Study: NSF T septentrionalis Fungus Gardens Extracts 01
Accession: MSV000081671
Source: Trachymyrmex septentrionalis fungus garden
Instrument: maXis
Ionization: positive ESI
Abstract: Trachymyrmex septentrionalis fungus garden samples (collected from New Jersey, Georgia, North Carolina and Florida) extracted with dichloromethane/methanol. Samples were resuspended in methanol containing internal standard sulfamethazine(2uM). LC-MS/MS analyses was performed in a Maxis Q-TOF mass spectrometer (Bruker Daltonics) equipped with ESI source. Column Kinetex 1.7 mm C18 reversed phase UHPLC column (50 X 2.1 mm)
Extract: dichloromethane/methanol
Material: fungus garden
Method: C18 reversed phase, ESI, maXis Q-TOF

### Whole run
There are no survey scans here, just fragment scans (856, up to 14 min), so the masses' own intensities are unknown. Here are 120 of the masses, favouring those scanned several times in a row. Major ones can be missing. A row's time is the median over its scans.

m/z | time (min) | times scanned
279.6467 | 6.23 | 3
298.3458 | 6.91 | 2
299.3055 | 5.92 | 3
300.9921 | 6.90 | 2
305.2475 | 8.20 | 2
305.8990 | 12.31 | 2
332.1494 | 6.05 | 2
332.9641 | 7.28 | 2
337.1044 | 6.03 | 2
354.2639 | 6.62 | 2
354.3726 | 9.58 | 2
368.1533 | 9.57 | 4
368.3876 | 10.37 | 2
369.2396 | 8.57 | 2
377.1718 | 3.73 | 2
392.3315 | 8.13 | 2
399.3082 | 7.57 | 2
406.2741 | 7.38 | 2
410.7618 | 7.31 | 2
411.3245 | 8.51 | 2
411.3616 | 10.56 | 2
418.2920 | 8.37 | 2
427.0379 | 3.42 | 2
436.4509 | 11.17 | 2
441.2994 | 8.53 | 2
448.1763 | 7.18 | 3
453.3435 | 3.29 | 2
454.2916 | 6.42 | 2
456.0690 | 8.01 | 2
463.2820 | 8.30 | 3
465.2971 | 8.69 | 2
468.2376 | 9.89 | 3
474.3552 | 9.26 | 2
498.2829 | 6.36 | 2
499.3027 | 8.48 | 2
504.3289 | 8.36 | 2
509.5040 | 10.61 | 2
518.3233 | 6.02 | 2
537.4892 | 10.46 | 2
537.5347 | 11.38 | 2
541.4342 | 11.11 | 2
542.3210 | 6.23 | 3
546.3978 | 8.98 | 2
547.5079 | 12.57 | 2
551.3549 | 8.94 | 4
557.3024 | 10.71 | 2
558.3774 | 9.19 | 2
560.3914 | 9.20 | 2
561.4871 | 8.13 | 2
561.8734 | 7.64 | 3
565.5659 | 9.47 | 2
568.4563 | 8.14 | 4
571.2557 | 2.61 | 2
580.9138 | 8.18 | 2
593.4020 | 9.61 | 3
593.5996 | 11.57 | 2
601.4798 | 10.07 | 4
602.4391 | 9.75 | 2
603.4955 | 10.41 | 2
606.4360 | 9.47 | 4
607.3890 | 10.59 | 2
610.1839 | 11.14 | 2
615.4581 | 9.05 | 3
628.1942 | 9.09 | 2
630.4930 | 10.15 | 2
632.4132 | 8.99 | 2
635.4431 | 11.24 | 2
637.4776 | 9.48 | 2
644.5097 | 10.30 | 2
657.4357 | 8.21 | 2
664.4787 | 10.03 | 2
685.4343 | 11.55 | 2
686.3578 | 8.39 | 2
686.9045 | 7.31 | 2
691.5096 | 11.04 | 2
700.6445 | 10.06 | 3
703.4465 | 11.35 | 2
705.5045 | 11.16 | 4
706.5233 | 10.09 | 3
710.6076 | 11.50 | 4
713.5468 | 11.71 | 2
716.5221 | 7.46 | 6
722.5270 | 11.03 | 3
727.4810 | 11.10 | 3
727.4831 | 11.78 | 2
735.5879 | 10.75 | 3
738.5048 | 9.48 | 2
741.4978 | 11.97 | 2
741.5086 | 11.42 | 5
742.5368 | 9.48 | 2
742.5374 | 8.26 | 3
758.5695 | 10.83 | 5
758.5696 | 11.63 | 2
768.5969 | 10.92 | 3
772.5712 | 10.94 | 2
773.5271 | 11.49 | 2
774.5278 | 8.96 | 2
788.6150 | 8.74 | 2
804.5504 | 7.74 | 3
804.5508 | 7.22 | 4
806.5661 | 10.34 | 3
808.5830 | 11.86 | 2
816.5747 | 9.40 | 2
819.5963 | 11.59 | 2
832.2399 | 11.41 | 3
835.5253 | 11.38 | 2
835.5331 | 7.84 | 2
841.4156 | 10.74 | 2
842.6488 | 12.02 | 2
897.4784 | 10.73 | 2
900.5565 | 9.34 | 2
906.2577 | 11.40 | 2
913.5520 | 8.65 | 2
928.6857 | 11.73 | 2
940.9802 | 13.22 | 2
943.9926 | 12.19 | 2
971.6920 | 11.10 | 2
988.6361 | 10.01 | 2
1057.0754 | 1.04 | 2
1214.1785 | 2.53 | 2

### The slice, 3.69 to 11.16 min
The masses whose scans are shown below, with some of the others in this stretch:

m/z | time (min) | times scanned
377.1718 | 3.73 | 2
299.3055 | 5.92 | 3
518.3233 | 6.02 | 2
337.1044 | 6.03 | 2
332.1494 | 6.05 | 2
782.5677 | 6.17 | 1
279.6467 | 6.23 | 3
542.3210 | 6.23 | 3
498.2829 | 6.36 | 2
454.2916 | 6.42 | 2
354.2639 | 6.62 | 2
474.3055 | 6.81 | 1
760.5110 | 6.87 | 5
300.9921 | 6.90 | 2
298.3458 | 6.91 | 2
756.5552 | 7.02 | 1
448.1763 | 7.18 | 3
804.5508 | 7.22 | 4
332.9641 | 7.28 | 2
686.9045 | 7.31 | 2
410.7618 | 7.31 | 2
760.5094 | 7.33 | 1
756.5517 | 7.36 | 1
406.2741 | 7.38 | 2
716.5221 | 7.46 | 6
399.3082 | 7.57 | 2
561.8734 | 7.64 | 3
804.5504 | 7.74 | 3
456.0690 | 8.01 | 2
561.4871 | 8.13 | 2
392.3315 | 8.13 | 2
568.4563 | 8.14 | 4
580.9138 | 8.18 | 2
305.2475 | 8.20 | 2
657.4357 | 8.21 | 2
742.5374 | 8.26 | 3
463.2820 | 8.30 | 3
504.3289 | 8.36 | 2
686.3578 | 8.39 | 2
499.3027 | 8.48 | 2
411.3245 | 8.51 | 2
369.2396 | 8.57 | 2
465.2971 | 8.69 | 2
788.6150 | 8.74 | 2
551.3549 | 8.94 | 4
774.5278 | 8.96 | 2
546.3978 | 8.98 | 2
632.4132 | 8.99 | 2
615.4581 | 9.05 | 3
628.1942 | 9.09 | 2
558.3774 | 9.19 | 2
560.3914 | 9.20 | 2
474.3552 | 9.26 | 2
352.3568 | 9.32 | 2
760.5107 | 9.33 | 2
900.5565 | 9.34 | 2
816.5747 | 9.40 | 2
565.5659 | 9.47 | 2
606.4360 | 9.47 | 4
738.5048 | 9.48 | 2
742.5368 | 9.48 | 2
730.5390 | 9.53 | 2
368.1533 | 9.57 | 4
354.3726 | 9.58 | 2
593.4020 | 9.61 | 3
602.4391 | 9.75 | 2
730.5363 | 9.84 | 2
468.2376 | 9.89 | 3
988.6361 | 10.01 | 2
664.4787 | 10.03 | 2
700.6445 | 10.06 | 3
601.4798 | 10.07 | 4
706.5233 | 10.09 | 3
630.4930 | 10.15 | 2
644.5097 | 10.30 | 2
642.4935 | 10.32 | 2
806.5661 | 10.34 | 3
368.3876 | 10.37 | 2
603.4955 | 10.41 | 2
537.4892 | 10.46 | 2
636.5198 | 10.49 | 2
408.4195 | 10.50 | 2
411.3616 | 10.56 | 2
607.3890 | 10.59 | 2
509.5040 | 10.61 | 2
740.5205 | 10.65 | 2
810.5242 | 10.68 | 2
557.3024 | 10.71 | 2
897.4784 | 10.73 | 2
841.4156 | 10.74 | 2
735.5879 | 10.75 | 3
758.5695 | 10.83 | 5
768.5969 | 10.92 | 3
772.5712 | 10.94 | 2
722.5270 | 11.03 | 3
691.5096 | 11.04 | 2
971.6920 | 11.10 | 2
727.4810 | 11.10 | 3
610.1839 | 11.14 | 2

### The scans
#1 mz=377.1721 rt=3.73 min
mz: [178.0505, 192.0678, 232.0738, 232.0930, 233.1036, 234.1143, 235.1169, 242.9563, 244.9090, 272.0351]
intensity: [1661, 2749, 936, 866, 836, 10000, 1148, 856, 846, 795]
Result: Best ion formula, uncertain: C19H25N2O6+. A better scan would help confirm this. Confidence 0.73.
Peaks:
178.0505 C9H8NO3+
192.0678 C13H8N2+•
234.1143 C16H14N2+•
Structure candidates for C19H24N2O6 [M+H]+, most likely first:
CC(C)CC(C(=O)N1CCCC1C(=O)O)N1Cc2c(O)cc(O)cc2C1=O (in silico): 0.11
not listed: 0.89

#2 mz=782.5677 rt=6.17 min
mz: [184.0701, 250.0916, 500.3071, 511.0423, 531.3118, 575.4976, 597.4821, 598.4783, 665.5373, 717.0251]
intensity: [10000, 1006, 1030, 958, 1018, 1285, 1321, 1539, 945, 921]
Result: Best ion formula, uncertain: C44H81NO8P+.

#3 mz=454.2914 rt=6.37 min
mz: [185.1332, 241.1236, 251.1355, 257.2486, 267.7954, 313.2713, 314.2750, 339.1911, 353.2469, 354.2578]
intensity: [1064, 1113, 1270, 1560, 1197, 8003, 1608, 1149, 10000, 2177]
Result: Fragments are those of a lysophosphatidylethanolamine. Mass fits LPE 16:0, C21H44NO7P, as [M+H]+.
Peaks:
185.1332 C14H17+
339.1911 C15H32O6P+

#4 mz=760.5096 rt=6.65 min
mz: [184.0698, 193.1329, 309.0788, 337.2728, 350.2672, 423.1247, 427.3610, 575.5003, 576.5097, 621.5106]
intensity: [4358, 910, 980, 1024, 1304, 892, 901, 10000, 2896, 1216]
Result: PS 34:2, C40H74NO10P, [M+H]+; phosphatidylserine by its class-specific fragments.
Peaks:
337.2728 C21H37O3+
350.2672 C21H36NO3+
575.5003 C37H67O4+
576.5097 C33H71NO4P+
621.5106 C38H69O6+

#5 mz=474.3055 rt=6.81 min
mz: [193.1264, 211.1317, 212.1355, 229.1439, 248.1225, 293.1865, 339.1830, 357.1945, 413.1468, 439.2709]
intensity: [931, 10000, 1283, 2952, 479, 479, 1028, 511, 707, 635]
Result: Ion C24H44NO8+, likely [M+NH4]+ of C24H40O8; structure open. Confidence 0.96.
Peaks:
211.1317 C12H19O3+
229.1439 C12H21O4+

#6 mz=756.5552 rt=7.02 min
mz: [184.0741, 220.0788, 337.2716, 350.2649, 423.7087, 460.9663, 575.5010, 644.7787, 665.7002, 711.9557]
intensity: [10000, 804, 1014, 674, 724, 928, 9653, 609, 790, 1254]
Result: Fragments are those of a phosphatidylcholine. Mass fits PC 34:3, C42H78NO8P, as [M+H]+.
Peaks:
184.0741 C5H15NO4P+
575.5010 C37H67O4+

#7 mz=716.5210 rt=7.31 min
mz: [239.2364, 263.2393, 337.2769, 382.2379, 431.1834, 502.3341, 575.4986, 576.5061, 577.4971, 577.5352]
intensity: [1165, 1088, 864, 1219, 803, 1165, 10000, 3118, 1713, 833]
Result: phosphatidylethanolamine; PE 34:2; C39H74NO8P; [M+H]+. Only the total of carbons and double bonds is known.
Peaks:
239.2364 C16H31O+
382.2379 C24H32NO3+

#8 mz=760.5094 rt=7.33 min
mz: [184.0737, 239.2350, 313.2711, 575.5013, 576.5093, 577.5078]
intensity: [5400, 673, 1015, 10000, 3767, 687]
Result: Level 3: PS 34:2 | C40H74NO10P | [M+H]+.
Peaks:
575.5013 C37H67O4+
576.5093 C33H71NO4P+

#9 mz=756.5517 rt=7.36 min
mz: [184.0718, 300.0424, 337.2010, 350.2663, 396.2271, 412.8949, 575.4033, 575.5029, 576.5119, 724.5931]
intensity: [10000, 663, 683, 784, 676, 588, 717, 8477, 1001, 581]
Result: Level 3: PC 34:3 | C42H78NO8P | [M+H]+.
Peaks:
337.2010 C19H29O5+
575.5029 C37H67O4+

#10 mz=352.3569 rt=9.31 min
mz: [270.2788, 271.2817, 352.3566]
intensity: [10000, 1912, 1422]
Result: Ion C23H46NO+, likely [M+H]+ of C23H45NO; structure open. Confidence 0.91.
Peaks:
270.2788 C17H36NO+
352.3566 C23H46NO+ precursor
Structure candidates for C23H45NO [M+H]+, most likely first:
N-cyclohexylheptadecanamide, CCCCCCCCCCCCCCCCC(=O)NC1CCCCC1: 0.25
CCCCCCCCCCCCCCCC(=O)N(C)C1CCCCC1 (in silico): 0.04
not listed: 0.71

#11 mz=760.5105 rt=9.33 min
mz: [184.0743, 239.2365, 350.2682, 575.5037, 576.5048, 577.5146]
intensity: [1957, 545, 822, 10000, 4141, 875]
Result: Fragments are those of a phosphatidylserine. Mass fits PS 34:2, C40H74NO10P, as [M+H]+.
Peaks:
239.2365 C16H31O+
350.2682 C21H36NO3+
575.5037 C37H67O4+

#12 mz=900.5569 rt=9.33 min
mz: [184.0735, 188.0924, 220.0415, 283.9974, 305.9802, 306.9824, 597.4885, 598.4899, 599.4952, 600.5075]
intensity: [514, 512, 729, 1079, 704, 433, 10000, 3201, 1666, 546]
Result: Ion formula C47H83NO13P+; adduct and structure open. Confidence 0.98. Class: Glycerophospholipids.
Peaks:
184.0735 C5H15NO4P+
188.0924 C8H14NO4+
597.4885 C39H65O4+

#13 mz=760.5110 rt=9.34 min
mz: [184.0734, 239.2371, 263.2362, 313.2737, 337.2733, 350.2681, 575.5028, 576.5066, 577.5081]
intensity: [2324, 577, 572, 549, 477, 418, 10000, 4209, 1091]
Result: phosphatidylserine; PS 34:2; C40H74NO10P; [M+H]+.
Peaks:
239.2371 C16H31O+
263.2362 C18H31O+
313.2737 C19H37O3+
337.2733 C21H37O3+
350.2681 C21H36NO3+
575.5028 C37H67O4+

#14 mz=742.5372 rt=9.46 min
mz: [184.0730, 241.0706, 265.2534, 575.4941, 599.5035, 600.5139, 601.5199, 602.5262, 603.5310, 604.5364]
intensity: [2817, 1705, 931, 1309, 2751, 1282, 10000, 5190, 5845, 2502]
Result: Ion formula C41H77NO8P+; adduct and structure open. Confidence 0.99. Class: Glycerophospholipids.
Peaks:
184.0730 C5H15NO4P+
265.2534 C18H33O+
599.5035 C39H67O4+
600.5139 C35H71NO4P+
601.5199 C39H69O4+
602.5262 C35H73NO4P+

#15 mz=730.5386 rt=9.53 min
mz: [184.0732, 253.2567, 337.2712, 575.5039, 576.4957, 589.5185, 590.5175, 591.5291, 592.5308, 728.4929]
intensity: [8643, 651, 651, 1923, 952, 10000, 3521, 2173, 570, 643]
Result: Ion formula C40H77NO8P+; adduct and structure open. Confidence 1.00. Class: Glycerophospholipids.
Peaks:
184.0732 C5H15NO4P+
575.5039 C37H67O4+
589.5185 C38H69O4+

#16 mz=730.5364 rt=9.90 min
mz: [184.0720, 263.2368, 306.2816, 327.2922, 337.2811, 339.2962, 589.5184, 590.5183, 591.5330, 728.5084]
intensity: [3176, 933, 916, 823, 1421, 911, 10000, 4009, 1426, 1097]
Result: Ion formula C40H77NO8P+; adduct and structure open. Confidence 0.99. Class: Glycerophospholipids.
Peaks:
263.2368 C18H31O+
589.5184 C38H69O4+
591.5330 C38H71O4+

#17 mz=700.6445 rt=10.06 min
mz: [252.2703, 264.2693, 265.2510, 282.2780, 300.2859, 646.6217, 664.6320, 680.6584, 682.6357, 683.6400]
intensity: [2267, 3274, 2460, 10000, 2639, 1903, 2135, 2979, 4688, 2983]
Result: Ion formula C42H86NO6+; adduct and structure open. A better scan would help confirm this. Confidence 0.97.
Peaks:
264.2693 C18H34N+
282.2780 C18H36NO+
682.6357 C42H84NO5+

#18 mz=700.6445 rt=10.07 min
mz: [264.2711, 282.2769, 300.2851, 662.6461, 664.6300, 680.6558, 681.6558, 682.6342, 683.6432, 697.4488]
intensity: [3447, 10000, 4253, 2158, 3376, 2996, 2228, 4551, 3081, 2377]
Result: Ion formula C42H86NO6+; adduct and structure open.

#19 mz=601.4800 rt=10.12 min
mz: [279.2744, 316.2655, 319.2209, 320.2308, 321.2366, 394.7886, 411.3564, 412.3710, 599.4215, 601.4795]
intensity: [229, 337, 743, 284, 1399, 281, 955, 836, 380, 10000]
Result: Best ion formula, uncertain: C36H66NaO5+. This ion alone may not settle the call.

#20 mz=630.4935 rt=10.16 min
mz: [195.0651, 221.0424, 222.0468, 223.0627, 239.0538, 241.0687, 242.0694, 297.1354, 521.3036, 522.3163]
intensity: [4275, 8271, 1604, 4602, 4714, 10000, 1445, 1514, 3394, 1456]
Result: Best ion formula, uncertain: C35H68NO8+. A better scan would help confirm this.

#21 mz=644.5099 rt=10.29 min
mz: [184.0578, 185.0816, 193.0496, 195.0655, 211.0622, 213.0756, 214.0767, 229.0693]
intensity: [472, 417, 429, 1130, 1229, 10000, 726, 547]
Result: Best ion formula, uncertain: C36H70NO8+. A better scan would help confirm this. Confidence 0.69.
Peaks:
185.0816 C9H13O4+
193.0496 C10H9O4+
195.0655 C10H11O4+
213.0756 C10H13O5+

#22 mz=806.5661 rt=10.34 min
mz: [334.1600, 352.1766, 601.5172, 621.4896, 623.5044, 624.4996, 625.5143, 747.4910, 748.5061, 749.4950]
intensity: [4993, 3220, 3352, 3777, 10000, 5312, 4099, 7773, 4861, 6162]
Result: Likely the lipid PC O-36:4;O (C44H82NO8P, [M+Na]+). Confidence 0.74.
Peaks:
621.4896 C41H65O4+
623.5044 C41H67O4+
747.4910 C41H73NaO8P+
749.4950 C40H73NNaO8P+•

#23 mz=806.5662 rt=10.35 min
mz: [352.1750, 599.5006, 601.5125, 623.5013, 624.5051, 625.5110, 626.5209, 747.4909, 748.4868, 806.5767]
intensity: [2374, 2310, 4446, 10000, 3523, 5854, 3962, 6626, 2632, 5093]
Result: Ion C44H82NNaO8P+, likely [M+Na]+ of C44H82NO8P; structure open. Confidence 0.74. Class: Glycerophospholipids.
Peaks:
747.4909 C41H73NaO8P+
748.4868 C40H72NNaO8P+

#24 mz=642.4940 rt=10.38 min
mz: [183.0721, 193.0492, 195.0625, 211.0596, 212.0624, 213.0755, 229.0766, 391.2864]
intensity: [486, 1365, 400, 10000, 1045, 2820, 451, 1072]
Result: Best ion formula, uncertain: C36H68NO8+. This ion alone may not settle the call. Confidence 0.69.
Peaks:
193.0492 C10H9O4+
211.0596 C10H11O5+
213.0755 C10H13O5+

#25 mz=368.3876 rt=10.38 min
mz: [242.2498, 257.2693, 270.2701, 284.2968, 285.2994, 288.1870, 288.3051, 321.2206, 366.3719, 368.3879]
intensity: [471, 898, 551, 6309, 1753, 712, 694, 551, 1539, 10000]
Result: Best ion formula, uncertain: C24H50NO+. A better scan would help confirm this.

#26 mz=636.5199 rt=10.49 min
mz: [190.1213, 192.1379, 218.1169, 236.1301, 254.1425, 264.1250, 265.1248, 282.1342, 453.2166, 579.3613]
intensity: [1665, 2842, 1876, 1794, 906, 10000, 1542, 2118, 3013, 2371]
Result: Best ion formula, uncertain: C38H70NO6+. A better scan would help confirm this.

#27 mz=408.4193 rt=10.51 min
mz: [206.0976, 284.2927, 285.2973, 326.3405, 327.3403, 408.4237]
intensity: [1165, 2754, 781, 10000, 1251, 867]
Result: Best ion formula, uncertain: C27H54NO+. A better scan would help confirm this. Confidence 0.79.
Peaks:
326.3405 C21H44NO+
408.4237 C27H54NO+ precursor

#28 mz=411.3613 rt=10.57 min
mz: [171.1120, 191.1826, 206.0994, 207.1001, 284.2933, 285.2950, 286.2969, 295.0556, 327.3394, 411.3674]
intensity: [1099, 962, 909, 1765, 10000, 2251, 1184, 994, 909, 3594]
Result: Best ion formula, uncertain: C29H47O+. A better scan would help confirm this. Some main peaks are unassigned, so the spectrum may be mixed.

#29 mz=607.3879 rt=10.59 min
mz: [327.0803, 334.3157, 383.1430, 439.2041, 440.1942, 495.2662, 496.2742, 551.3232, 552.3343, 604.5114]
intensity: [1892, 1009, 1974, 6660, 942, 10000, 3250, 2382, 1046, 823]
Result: Best ion formula, uncertain: C38H56O4P+. A better scan would help confirm this. Confidence 0.79.
Peaks:
439.2041 C26H32O4P+
495.2662 C30H40O4P+
496.2742 C30H41O4P+•
552.3343 C34H49O4P+•

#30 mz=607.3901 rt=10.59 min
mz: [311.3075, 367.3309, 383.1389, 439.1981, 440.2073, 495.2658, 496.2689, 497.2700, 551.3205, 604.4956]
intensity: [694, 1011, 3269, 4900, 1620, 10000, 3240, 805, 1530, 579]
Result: Best ion formula, uncertain: C38H56O4P+. A better scan would help confirm this. Confidence 0.80.
Peaks:
383.1389 C22H24O4P+
495.2658 C30H40O4P+

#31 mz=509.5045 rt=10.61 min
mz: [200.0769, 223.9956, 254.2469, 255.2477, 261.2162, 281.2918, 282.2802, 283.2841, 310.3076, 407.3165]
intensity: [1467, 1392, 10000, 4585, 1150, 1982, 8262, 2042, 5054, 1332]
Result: Ion formula C32H65N2O2+; adduct and structure open. A better scan would help confirm this.

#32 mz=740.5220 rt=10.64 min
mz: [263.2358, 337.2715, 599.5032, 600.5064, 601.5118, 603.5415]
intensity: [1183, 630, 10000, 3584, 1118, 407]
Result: [M+H]+ of PE 36:4, C41H74NO8P (rule-based lipid annotation).
Peaks:
263.2358 C18H31O+
599.5032 C39H67O4+

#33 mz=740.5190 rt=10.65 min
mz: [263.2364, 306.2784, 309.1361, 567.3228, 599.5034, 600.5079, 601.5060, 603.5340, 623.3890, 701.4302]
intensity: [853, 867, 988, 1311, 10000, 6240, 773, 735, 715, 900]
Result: Fragments are those of a phosphatidylethanolamine. Mass fits PE 36:4, C41H74NO8P, as [M+H]+.
Peaks:
263.2364 C18H31O+
306.2784 C20H36NO+
599.5034 C39H67O4+
600.5079 C39H68O4+•
603.5340 C39H71O4+

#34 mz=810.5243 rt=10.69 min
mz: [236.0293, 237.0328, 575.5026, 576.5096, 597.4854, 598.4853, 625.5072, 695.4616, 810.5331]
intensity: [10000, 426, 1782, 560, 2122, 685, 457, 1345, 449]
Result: Ion C42H78NNaO10P+, likely [M+Na]+ of C42H78NO10P; structure open. Confidence 0.92. Class: Glycerophospholipids.
Peaks:
236.0293 C5H12NNaO6P+
810.5331 C42H78NNaO10P+ precursor
Structure candidates for C42H78NO10P [M+Na]+, most likely first:
CCCCCC=CCC=CCCCCCCCC(=O)OC(COC(=O)CCCCCCCCCCCCCCC)COP(=O)(O)OCCNC(C)C(=O)O: 0.46
not listed: 0.54

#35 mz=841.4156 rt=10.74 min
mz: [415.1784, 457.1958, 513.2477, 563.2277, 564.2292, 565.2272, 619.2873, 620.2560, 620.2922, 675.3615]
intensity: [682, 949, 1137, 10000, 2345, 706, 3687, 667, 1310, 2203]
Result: [M+H]+ of C49H60O12; best candidate, uncertain: CC(C)(C)c1cc(CCC(=O)OCC(COC(=O)CCc2ccc(O)cc2)(COC(=O)CCc2ccc(O)cc2)COC(=O)CCc2ccc(O)cc2)cc(C(C)(C)C)c1O. Confidence 0.59. Class: Carboxylic acids and derivatives. A better scan would help confirm this.
Peaks:
457.1958 C36H25+
513.2477 C29H37O8+
563.2277 C32H35O9+
565.2272 C28H37O12+
619.2873 C36H43O9+
Structure candidates for C49H60O12 [M+H]+, most likely first:
CC(C)(C)c1cc(CCC(=O)OCC(COC(=O)CCc2ccc(O)cc2)(COC(=O)CCc2ccc(O)cc2)COC(=O)CCc2ccc(O)cc2)cc(C(C)(C)C)c1O: 0.59
not listed: 0.41

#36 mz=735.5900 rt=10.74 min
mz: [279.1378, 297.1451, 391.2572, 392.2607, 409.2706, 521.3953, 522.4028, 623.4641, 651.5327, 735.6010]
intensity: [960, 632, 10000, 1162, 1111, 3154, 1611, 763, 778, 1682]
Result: Best ion formula, uncertain: C43H79N2O7+. Confidence 0.59.
Peaks:
279.1378 C19H19O2+
297.1451 C14H21N2O5+
391.2572 C22H35N2O4+
409.2706 C22H37N2O5+
521.3953 C30H53N2O5+
522.4028 C30H54N2O5+•
623.4641 C35H63N2O7+

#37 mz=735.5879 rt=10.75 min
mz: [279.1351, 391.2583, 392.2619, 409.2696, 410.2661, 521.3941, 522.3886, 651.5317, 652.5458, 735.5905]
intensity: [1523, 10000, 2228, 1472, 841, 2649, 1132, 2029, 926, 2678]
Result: Best ion formula, uncertain: C43H79N2O7+. Confidence 0.57.
Peaks:
391.2583 C22H35N2O4+
409.2696 C22H37N2O5+
521.3941 C30H53N2O5+
522.3886 C31H54O6+•
735.5905 C43H79N2O7+ precursor

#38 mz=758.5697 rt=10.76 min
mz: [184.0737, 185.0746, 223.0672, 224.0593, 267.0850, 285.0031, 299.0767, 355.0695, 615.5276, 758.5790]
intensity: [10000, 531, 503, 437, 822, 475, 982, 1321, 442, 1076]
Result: [M+H]+ of PC 34:2, C42H80NO8P (rule-based lipid annotation).
Peaks:
184.0737 C5H15NO4P+

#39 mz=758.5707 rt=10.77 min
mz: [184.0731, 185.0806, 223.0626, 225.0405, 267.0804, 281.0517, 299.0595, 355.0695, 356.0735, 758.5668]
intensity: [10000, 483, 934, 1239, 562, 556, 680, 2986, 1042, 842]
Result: Lipid: PC 34:2 (C42H80NO8P, [M+H]+).
Peaks:
184.0731 C5H15NO4P+
185.0806 C9H13O4+
758.5668 C42H81NO8P+ precursor

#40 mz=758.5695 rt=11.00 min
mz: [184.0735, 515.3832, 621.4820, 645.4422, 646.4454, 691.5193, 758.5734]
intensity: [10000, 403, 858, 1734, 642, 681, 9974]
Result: PC 34:2, C42H80NO8P, [M+H]+; phosphatidylcholine by its class-specific fragments. Sum composition; the individual chains are not resolved.
Peaks:
184.0735 C5H15NO4P+
515.3832 C29H56O5P+
621.4820 C34H70O7P+

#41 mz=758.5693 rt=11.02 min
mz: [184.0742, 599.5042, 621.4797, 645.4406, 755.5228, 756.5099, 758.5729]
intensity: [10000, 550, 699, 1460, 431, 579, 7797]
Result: Fragments are those of a phosphatidylcholine. Mass fits PC 34:2, C42H80NO8P, as [M+H]+.
Peaks:
599.5042 C39H67O4+
758.5729 C42H81NO8P+ precursor

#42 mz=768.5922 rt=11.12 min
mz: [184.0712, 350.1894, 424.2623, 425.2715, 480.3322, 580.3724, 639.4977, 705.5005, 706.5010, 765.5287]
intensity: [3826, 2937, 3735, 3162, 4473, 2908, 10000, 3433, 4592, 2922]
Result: Best ion formula, uncertain: C44H83NO7P+. This ion alone may not settle the call.

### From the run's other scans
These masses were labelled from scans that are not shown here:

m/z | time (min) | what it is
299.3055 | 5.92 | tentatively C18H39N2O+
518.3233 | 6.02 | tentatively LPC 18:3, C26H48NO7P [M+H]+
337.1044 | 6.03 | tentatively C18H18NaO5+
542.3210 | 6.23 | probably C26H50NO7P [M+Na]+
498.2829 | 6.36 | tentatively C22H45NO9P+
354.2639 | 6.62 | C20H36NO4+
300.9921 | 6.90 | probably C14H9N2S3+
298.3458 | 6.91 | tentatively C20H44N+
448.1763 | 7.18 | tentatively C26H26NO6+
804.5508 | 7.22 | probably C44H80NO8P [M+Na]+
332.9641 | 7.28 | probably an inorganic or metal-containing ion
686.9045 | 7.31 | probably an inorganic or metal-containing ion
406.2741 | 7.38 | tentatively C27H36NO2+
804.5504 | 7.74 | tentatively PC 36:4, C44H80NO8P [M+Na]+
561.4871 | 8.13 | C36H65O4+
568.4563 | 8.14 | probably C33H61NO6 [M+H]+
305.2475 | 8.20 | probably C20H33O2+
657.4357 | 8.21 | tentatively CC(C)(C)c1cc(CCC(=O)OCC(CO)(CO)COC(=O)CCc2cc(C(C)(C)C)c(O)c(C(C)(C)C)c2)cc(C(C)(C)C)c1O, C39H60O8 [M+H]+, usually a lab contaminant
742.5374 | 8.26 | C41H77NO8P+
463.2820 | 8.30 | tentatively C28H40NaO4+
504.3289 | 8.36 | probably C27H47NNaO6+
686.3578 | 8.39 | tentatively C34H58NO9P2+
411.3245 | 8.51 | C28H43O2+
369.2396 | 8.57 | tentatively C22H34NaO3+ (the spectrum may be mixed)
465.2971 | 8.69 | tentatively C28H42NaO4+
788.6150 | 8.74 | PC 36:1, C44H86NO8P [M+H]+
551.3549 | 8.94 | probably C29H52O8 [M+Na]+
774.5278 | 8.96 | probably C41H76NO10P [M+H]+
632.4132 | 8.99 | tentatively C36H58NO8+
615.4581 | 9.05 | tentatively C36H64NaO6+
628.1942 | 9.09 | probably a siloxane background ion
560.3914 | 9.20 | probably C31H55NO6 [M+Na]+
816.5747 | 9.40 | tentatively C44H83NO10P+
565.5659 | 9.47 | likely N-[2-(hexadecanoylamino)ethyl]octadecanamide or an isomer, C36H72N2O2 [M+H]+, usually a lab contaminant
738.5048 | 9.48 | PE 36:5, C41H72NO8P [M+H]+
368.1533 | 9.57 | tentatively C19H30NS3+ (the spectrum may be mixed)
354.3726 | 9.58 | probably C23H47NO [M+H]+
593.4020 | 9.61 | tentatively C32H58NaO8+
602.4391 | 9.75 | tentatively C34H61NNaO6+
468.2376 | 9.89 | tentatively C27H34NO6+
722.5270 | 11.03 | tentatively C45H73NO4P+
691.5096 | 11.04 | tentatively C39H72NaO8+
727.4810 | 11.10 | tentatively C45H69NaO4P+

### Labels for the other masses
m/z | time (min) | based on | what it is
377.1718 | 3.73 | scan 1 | tentatively C19H25N2O6+
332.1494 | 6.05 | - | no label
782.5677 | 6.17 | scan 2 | tentatively C44H81NO8P+
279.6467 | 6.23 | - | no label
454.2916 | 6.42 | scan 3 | LPE 16:0, C21H44NO7P [M+H]+
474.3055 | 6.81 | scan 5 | probably C24H40O8 [M+NH4]+
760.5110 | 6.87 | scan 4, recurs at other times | PS 34:2, C40H74NO10P [M+H]+ (perhaps background, or a peak's tail)
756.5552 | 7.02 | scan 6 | PC 34:3, C42H78NO8P [M+H]+
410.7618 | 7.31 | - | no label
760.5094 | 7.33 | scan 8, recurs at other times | PS 34:2, C40H74NO10P [M+H]+ (perhaps background, or a peak's tail)
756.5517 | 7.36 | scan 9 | PC 34:3, C42H78NO8P [M+H]+
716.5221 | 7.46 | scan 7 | PE 34:2, C39H74NO8P [M+H]+
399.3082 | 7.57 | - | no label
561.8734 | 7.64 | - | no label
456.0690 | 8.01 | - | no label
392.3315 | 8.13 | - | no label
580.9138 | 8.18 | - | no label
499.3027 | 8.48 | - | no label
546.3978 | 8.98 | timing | probably [M+NH4]+ of the molecule that gives 551.3549 (C29H52O8)
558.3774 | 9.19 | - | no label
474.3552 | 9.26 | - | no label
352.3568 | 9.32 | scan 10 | probably C23H45NO [M+H]+
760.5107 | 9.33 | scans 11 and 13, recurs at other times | PS 34:2, C40H74NO10P [M+H]+ (perhaps background, or a peak's tail)
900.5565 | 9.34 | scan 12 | C47H83NO13P+
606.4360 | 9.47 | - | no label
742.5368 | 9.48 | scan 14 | C41H77NO8P+
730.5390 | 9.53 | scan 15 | C40H77NO8P+
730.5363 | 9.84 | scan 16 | C40H77NO8P+
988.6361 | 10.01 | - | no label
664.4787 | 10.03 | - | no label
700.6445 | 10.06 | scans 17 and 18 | probably C42H86NO6+
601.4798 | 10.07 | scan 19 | tentatively C36H66NaO5+
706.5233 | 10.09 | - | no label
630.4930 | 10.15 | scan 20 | tentatively C35H68NO8+
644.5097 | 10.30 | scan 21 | tentatively C36H70NO8+
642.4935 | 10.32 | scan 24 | tentatively C36H68NO8+
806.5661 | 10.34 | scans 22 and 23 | likely PC O-36:4;O, C44H82NO8P [M+Na]+
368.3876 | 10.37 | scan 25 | tentatively C24H50NO+
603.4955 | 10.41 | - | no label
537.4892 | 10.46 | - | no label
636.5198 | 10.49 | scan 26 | tentatively C38H70NO6+
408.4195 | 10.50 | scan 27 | tentatively C27H54NO+
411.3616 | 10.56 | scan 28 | tentatively C29H47O+ (the spectrum may be mixed)
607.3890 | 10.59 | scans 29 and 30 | tentatively C38H56O4P+
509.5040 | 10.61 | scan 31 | probably C32H65N2O2+
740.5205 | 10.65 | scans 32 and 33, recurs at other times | PE 36:4, C41H74NO8P [M+H]+ (perhaps background, or a peak's tail)
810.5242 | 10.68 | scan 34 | probably C42H78NO10P [M+Na]+
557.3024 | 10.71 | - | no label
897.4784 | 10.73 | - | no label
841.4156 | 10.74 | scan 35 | tentatively CC(C)(C)c1cc(CCC(=O)OCC(COC(=O)CCc2ccc(O)cc2)(COC(=O)CCc2ccc(O)cc2)COC(=O)CCc2ccc(O)cc2)cc(C(C)(C)C)c1O, C49H60O12 [M+H]+, usually a lab contaminant
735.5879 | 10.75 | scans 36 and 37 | tentatively C43H79N2O7+
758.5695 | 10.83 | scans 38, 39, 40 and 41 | PC 34:2, C42H80NO8P [M+H]+
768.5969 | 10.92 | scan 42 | tentatively C44H83NO7P+
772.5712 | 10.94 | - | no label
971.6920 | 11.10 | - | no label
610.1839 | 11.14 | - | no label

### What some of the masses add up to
- At 8.94 min, 2 masses probably come from one molecule, C29H52O8: 551.3549 [M+Na]+ and 546.3978 [M+NH4]+.